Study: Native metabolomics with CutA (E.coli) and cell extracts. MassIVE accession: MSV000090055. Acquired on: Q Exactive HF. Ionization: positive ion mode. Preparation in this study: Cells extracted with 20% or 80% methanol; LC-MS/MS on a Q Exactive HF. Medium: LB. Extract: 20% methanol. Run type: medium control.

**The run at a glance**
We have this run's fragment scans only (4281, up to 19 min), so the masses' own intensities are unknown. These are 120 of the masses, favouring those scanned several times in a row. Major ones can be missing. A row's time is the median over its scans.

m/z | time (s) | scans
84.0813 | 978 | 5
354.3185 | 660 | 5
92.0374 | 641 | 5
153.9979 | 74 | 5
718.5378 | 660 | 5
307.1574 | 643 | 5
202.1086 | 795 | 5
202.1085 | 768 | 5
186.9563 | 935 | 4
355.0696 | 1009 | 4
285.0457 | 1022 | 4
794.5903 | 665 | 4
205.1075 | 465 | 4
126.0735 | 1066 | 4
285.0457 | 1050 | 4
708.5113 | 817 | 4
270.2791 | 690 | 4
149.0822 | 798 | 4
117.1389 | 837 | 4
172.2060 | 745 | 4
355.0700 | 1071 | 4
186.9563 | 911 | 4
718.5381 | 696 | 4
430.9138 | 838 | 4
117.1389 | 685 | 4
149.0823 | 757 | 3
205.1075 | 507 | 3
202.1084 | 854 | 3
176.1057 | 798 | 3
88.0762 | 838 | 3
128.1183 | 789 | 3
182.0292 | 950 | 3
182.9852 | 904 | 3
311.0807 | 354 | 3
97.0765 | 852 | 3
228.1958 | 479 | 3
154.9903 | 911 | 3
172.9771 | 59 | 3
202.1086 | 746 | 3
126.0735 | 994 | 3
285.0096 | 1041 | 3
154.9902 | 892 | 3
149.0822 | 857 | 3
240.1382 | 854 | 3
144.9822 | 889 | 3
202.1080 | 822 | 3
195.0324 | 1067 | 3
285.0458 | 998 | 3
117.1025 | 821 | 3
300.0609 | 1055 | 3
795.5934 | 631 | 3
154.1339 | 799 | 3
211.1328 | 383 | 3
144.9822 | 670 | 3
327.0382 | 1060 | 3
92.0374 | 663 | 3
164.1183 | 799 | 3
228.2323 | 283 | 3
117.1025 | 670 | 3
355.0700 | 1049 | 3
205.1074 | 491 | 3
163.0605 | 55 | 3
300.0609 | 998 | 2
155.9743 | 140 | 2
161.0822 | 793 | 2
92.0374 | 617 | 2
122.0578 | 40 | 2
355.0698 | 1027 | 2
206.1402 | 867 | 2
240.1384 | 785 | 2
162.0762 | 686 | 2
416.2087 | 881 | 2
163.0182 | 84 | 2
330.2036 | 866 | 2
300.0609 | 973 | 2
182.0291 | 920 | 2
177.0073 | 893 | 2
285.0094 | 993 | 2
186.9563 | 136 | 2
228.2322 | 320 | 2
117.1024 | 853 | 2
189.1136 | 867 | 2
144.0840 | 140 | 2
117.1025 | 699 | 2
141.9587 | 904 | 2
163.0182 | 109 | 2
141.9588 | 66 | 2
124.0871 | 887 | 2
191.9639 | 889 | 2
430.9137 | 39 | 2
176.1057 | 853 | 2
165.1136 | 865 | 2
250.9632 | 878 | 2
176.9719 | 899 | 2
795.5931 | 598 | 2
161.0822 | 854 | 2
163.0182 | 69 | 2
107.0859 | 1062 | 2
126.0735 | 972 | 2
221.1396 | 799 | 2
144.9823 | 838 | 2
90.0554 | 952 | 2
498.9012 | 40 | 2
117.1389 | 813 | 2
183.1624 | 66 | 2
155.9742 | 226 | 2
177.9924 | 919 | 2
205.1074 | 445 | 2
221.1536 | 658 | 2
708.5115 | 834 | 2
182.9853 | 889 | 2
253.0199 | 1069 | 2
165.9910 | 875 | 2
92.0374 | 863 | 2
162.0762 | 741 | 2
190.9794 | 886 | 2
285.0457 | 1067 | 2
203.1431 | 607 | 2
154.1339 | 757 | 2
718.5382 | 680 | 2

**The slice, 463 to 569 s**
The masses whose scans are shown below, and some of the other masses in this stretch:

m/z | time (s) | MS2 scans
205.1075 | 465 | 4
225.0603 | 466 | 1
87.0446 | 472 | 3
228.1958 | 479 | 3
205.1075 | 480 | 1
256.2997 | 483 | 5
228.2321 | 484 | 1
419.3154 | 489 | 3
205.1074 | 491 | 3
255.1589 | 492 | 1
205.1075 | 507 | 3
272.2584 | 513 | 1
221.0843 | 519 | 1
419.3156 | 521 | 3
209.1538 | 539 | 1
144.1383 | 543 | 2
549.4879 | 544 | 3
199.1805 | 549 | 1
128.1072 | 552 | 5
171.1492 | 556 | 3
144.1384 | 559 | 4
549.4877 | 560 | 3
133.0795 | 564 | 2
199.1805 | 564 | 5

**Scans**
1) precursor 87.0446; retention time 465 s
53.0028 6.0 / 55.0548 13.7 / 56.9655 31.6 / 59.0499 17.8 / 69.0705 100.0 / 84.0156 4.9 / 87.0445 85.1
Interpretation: Mass differences fit CO to 59.0499. No formula scored well. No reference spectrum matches.

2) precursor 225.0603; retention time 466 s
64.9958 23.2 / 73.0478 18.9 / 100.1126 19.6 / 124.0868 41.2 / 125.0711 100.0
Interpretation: By mass alone: 125.0711 C6H9N2O+. No formula scored well. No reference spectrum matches.

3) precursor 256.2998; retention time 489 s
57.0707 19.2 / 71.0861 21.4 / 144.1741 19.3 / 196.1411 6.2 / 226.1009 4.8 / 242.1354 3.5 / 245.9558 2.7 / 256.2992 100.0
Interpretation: Composition C17H38N+; not identified further. Class: Organonitrogen compounds. This scan alone may not settle the call.
Peaks:
  57.0707 C4H9+
  71.0861 C5H11+
  144.1741 C9H22N+
  256.2992 precursor

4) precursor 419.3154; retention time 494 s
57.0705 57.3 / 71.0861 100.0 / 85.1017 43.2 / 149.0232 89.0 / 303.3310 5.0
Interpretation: By mass alone: 149.0232 C8H5O3+, 85.1017 C6H13+, 71.0861 C5H11+. No formula scored well. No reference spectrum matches.

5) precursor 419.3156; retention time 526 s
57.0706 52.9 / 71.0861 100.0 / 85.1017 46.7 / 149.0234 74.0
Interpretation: By mass alone: 149.0234 C8H5O3+, 85.1017 C6H13+, 71.0861 C5H11+. No formula scored well. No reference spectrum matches.

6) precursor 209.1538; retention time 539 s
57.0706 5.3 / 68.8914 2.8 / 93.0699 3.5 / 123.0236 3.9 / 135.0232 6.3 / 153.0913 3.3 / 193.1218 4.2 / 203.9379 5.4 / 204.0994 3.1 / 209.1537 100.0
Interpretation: Ion formula probably C13H21O2+.

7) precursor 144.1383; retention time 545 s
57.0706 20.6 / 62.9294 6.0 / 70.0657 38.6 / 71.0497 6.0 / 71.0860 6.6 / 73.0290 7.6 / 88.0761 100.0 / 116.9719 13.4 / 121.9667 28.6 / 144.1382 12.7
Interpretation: C8H18NO+; most likely C8H17NO as [M+H]+. No structure assigned.
Peaks:
  57.0706 C4H9+
  70.0657 C4H8N+
  71.0497 C4H7O+
  71.0860 C5H11+
  88.0761 C4H10NO+
  144.1382 precursor

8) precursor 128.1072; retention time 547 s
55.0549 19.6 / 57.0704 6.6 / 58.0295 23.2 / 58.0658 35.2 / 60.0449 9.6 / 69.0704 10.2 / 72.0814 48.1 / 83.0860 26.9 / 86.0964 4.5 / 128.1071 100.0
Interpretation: Composition C7H14NO+; not identified further.
Peaks:
  55.0549 C4H7+
  57.0704 C4H9+
  58.0295 C2H4NO+
  58.0658 C3H8N+
  60.0449 C2H6NO+
  69.0704 C5H9+
  72.0814 C4H10N+
  83.0860 C6H11+
  86.0964 C5H12N+
  128.1071 precursor

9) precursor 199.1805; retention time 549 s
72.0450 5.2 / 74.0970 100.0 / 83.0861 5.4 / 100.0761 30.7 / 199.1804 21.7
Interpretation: C11H23N2O+; most likely C11H22N2O as [M+H]+. No structure assigned. Class: Organic carbonic acids and derivatives.
Chance of each structure for C11H22N2O [M+H]+:
  3-cyclohexyl-1,1-diethylurea, CCN(CC)C(=O)NC1CCCCC1 20%
  other 80%
Peaks:
  72.0450 C3H6NO+
  74.0970 C4H12N+
  83.0861 C6H11+
  100.0761 C5H10NO+
  199.1804 precursor

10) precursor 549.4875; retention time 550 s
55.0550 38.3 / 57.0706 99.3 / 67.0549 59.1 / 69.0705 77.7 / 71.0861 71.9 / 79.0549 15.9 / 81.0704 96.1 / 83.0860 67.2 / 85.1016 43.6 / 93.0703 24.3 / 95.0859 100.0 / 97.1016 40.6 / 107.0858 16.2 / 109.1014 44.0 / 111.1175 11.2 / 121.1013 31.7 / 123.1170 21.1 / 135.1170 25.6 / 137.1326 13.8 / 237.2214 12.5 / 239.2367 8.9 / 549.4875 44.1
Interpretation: C35H65O4+; most likely C35H66O5 as [M+H-H2O]+. No structure assigned. Class: Glycerolipids.
Peaks:
  55.0550 C4H7+
  57.0706 C4H9+
  67.0549 C5H7+
  69.0705 C5H9+
  71.0861 C5H11+
  79.0549 C6H7+
  81.0704 C6H9+
  83.0860 C6H11+
  85.1016 C6H13+
  93.0703 C7H9+
  95.0859 C7H11+
  97.1016 C7H13+
  107.0858 C8H11+
  109.1014 C8H13+
  111.1175 C8H15+
  121.1013 C9H13+
  123.1170 C9H15+
  135.1170 C10H15+
  137.1326 C10H17+
  237.2214 C16H29O+
  239.2367 C16H31O+
  549.4875 precursor

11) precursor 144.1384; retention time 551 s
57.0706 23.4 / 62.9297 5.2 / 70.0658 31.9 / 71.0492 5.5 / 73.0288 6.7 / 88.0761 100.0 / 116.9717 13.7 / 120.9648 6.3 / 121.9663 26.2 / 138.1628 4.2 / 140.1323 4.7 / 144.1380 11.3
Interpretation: C8H18NO+; most likely C8H17NO as [M+H]+. No structure assigned.
Peaks:
  57.0706 C4H9+
  70.0658 C4H8N+
  71.0492 C4H7O+
  88.0761 C4H10NO+
  144.1380 precursor

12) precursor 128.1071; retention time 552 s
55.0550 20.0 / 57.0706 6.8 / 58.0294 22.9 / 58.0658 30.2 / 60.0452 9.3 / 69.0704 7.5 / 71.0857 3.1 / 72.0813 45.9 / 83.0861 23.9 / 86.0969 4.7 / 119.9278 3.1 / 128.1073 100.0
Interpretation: Composition C7H14NO+; not identified further.
Peaks:
  55.0550 C4H7+
  57.0706 C4H9+
  58.0294 C2H4NO+
  58.0658 C3H8N+
  60.0452 C2H6NO+
  69.0704 C5H9+
  71.0857 C5H11+
  72.0813 C4H10N+
  83.0861 C6H11+
  86.0969 C5H12N+
  128.1073 precursor

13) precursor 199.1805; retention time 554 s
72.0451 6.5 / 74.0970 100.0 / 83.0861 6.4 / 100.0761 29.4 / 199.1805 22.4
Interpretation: C11H23N2O+; most likely C11H22N2O as [M+H]+. No structure assigned. Class: Organic carbonic acids and derivatives.
Chance of each structure for C11H22N2O [M+H]+:
  3-cyclohexyl-1,1-diethylurea, CCN(CC)C(=O)NC1CCCCC1 20%
  other 80%
Peaks:
  72.0451 C3H6NO+
  74.0970 C4H12N+
  83.0861 C6H11+
  100.0761 C5H10NO+
  199.1805 precursor

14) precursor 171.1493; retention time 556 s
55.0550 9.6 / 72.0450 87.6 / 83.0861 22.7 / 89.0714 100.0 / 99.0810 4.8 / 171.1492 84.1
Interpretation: C9H19N2O+; most likely C9H18N2O as [M+H]+. No structure assigned.
Chance of each structure for C9H18N2O [M+H]+:
  3-Cyclohexyl-1,1-dimethylurea, CN(C)C(=O)NC1CCCCC1 28%
  other 72%
Peaks:
  55.0550 C4H7+
  72.0450 C3H6NO+
  83.0861 C6H11+
  89.0714 C3H9N2O+
  99.0810 C6H11O+
  171.1492 precursor

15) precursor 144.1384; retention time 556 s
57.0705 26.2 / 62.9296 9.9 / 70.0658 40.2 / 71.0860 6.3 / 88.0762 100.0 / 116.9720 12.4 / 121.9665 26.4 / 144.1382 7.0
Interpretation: C8H18NO+; most likely C8H17NO as [M+H]+. No structure assigned.
Peaks:
  57.0705 C4H9+
  70.0658 C4H8N+
  71.0860 C5H11+
  88.0762 C4H10NO+
  144.1382 precursor

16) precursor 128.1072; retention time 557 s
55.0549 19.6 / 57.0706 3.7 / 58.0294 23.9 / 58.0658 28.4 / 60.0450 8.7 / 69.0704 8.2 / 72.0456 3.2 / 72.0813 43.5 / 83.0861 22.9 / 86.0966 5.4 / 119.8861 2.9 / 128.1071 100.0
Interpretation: Composition C7H14NO+; not identified further.
Peaks:
  55.0549 C4H7+
  57.0706 C4H9+
  58.0294 C2H4NO+
  58.0658 C3H8N+
  60.0450 C2H6NO+
  69.0704 C5H9+
  72.0813 C4H10N+
  83.0861 C6H11+
  86.0966 C5H12N+
  128.1071 precursor

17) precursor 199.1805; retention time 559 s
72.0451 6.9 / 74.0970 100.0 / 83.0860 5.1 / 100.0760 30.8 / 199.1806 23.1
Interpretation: C11H23N2O+; most likely C11H22N2O as [M+H]+. No structure assigned. Class: Organic carbonic acids and derivatives.
Chance of each structure for C11H22N2O [M+H]+:
  3-cyclohexyl-1,1-diethylurea, CCN(CC)C(=O)NC1CCCCC1 20%
  other 80%
Peaks:
  72.0451 C3H6NO+
  74.0970 C4H12N+
  83.0860 C6H11+
  100.0760 C5H10NO+
  199.1806 precursor

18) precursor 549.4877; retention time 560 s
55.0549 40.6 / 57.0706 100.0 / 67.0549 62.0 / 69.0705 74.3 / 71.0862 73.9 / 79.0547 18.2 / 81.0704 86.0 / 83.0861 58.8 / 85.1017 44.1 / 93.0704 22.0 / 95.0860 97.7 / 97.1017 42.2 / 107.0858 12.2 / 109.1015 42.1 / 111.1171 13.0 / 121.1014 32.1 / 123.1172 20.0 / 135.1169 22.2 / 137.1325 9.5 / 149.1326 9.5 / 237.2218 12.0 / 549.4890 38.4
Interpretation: C35H65O4+; most likely C35H66O5 as [M+H-H2O]+. No structure assigned. Class: Glycerolipids.
Peaks:
  55.0549 C4H7+
  57.0706 C4H9+
  67.0549 C5H7+
  69.0705 C5H9+
  71.0862 C5H11+
  79.0547 C6H7+
  81.0704 C6H9+
  83.0861 C6H11+
  85.1017 C6H13+
  93.0704 C7H9+
  95.0860 C7H11+
  97.1017 C7H13+
  107.0858 C8H11+
  109.1015 C8H13+
  111.1171 C8H15+
  121.1014 C9H13+
  123.1172 C9H15+
  135.1169 C10H15+
  137.1325 C10H17+
  149.1326 C11H17+
  237.2218 C16H29O+
  549.4890 precursor

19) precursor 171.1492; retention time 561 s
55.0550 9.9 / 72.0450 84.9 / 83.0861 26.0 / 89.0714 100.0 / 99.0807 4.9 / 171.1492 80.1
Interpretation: C9H19N2O+; most likely C9H18N2O as [M+H]+. No structure assigned.
Chance of each structure for C9H18N2O [M+H]+:
  3-Cyclohexyl-1,1-dimethylurea, CN(C)C(=O)NC1CCCCC1 28%
  other 72%
Peaks:
  55.0550 C4H7+
  72.0450 C3H6NO+
  83.0861 C6H11+
  89.0714 C3H9N2O+
  99.0807 C6H11O+
  171.1492 precursor

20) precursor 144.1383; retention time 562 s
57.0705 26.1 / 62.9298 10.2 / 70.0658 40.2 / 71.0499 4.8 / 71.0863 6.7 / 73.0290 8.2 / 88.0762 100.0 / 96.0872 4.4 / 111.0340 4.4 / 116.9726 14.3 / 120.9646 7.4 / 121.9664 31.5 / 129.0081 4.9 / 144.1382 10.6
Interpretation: C8H18NO+; most likely C8H17NO as [M+H]+. No structure assigned.
Peaks:
  57.0705 C4H9+
  70.0658 C4H8N+
  71.0499 C4H7O+
  71.0863 C5H11+
  88.0762 C4H10NO+
  144.1382 precursor

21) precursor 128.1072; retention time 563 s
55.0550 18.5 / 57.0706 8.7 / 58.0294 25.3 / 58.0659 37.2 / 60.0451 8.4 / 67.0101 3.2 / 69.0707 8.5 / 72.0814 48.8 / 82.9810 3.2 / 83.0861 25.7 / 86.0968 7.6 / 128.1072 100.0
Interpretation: Composition C7H14NO+; not identified further.
Peaks:
  55.0550 C4H7+
  57.0706 C4H9+
  58.0294 C2H4NO+
  58.0659 C3H8N+
  60.0451 C2H6NO+
  69.0707 C5H9+
  72.0814 C4H10N+
  83.0861 C6H11+
  86.0968 C5H12N+
  128.1072 precursor

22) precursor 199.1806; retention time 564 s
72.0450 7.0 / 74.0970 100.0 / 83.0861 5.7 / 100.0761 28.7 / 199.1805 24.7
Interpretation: C11H23N2O+; most likely C11H22N2O as [M+H]+. No structure assigned. Class: Organic carbonic acids and derivatives.
Chance of each structure for C11H22N2O [M+H]+:
  3-cyclohexyl-1,1-diethylurea, CCN(CC)C(=O)NC1CCCCC1 20%
  other 80%
Peaks:
  72.0450 C3H6NO+
  74.0970 C4H12N+
  83.0861 C6H11+
  100.0761 C5H10NO+
  199.1805 precursor

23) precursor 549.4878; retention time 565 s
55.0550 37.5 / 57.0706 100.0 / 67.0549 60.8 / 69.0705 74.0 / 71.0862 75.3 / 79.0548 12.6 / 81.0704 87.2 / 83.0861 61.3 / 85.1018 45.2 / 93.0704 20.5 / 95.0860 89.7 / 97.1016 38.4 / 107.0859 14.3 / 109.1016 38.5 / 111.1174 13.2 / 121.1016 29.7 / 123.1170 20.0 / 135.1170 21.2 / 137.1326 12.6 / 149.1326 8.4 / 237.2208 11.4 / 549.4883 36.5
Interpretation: C35H65O4+; most likely C35H66O5 as [M+H-H2O]+. No structure assigned. Class: Glycerolipids.
Peaks:
  55.0550 C4H7+
  57.0706 C4H9+
  67.0549 C5H7+
  69.0705 C5H9+
  71.0862 C5H11+
  79.0548 C6H7+
  81.0704 C6H9+
  83.0861 C6H11+
  85.1018 C6H13+
  93.0704 C7H9+
  95.0860 C7H11+
  97.1016 C7H13+
  107.0859 C8H11+
  109.1016 C8H13+
  111.1174 C8H15+
  121.1016 C9H13+
  123.1170 C9H15+
  135.1170 C10H15+
  137.1326 C10H17+
  149.1326 C11H17+
  549.4883 precursor

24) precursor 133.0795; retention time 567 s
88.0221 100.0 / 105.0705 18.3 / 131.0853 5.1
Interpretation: C5H13N2S+; most likely C5H12N2S as [M+H]+. No structure assigned.
Chance of each structure for C5H12N2S [M+H]+:
  Tetramethylthiourea, CN(C)C(=S)N(C)C 15%
  N,N'-Diethylthiourea, CCNC(=S)NCC 7%
  other 78%
Peaks:
  88.0221 C3H6NS+

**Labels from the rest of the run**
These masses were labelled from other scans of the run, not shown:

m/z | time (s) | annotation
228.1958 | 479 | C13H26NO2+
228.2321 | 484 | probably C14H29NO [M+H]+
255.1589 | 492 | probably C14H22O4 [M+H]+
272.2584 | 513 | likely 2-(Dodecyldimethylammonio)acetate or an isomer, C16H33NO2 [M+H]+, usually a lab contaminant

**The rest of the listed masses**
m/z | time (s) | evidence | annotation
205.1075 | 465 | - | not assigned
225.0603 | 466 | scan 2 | not assigned
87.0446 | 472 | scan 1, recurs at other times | not assigned (perhaps background, or a peak's tail)
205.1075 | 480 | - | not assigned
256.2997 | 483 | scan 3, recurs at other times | probably C17H38N+ (perhaps background, or a peak's tail)
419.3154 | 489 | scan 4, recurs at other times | not assigned (perhaps background, or a peak's tail)
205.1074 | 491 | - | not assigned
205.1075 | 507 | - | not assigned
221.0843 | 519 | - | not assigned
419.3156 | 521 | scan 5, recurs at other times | not assigned (perhaps background, or a peak's tail)
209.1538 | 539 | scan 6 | tentatively C13H21O2+
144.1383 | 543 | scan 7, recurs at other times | probably C8H17NO [M+H]+ (perhaps background, or a peak's tail)
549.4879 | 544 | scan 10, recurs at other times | probably C35H66O5 [M+H-H2O]+ (perhaps background, or a peak's tail)
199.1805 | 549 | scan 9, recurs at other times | probably C11H22N2O [M+H]+ (perhaps background, or a peak's tail)
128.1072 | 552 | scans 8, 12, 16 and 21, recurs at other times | C7H14NO+ (perhaps background, or a peak's tail)
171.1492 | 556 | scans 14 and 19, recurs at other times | probably C9H18N2O [M+H]+ (perhaps background, or a peak's tail)
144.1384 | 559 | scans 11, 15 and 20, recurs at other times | probably C8H17NO [M+H]+ (perhaps background, or a peak's tail)
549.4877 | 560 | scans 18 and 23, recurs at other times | probably C35H66O5 [M+H-H2O]+ (perhaps background, or a peak's tail)
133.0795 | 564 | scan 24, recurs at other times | probably C5H12N2S [M+H]+ (perhaps background, or a peak's tail)
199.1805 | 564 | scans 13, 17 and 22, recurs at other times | probably C11H22N2O [M+H]+ (perhaps background, or a peak's tail)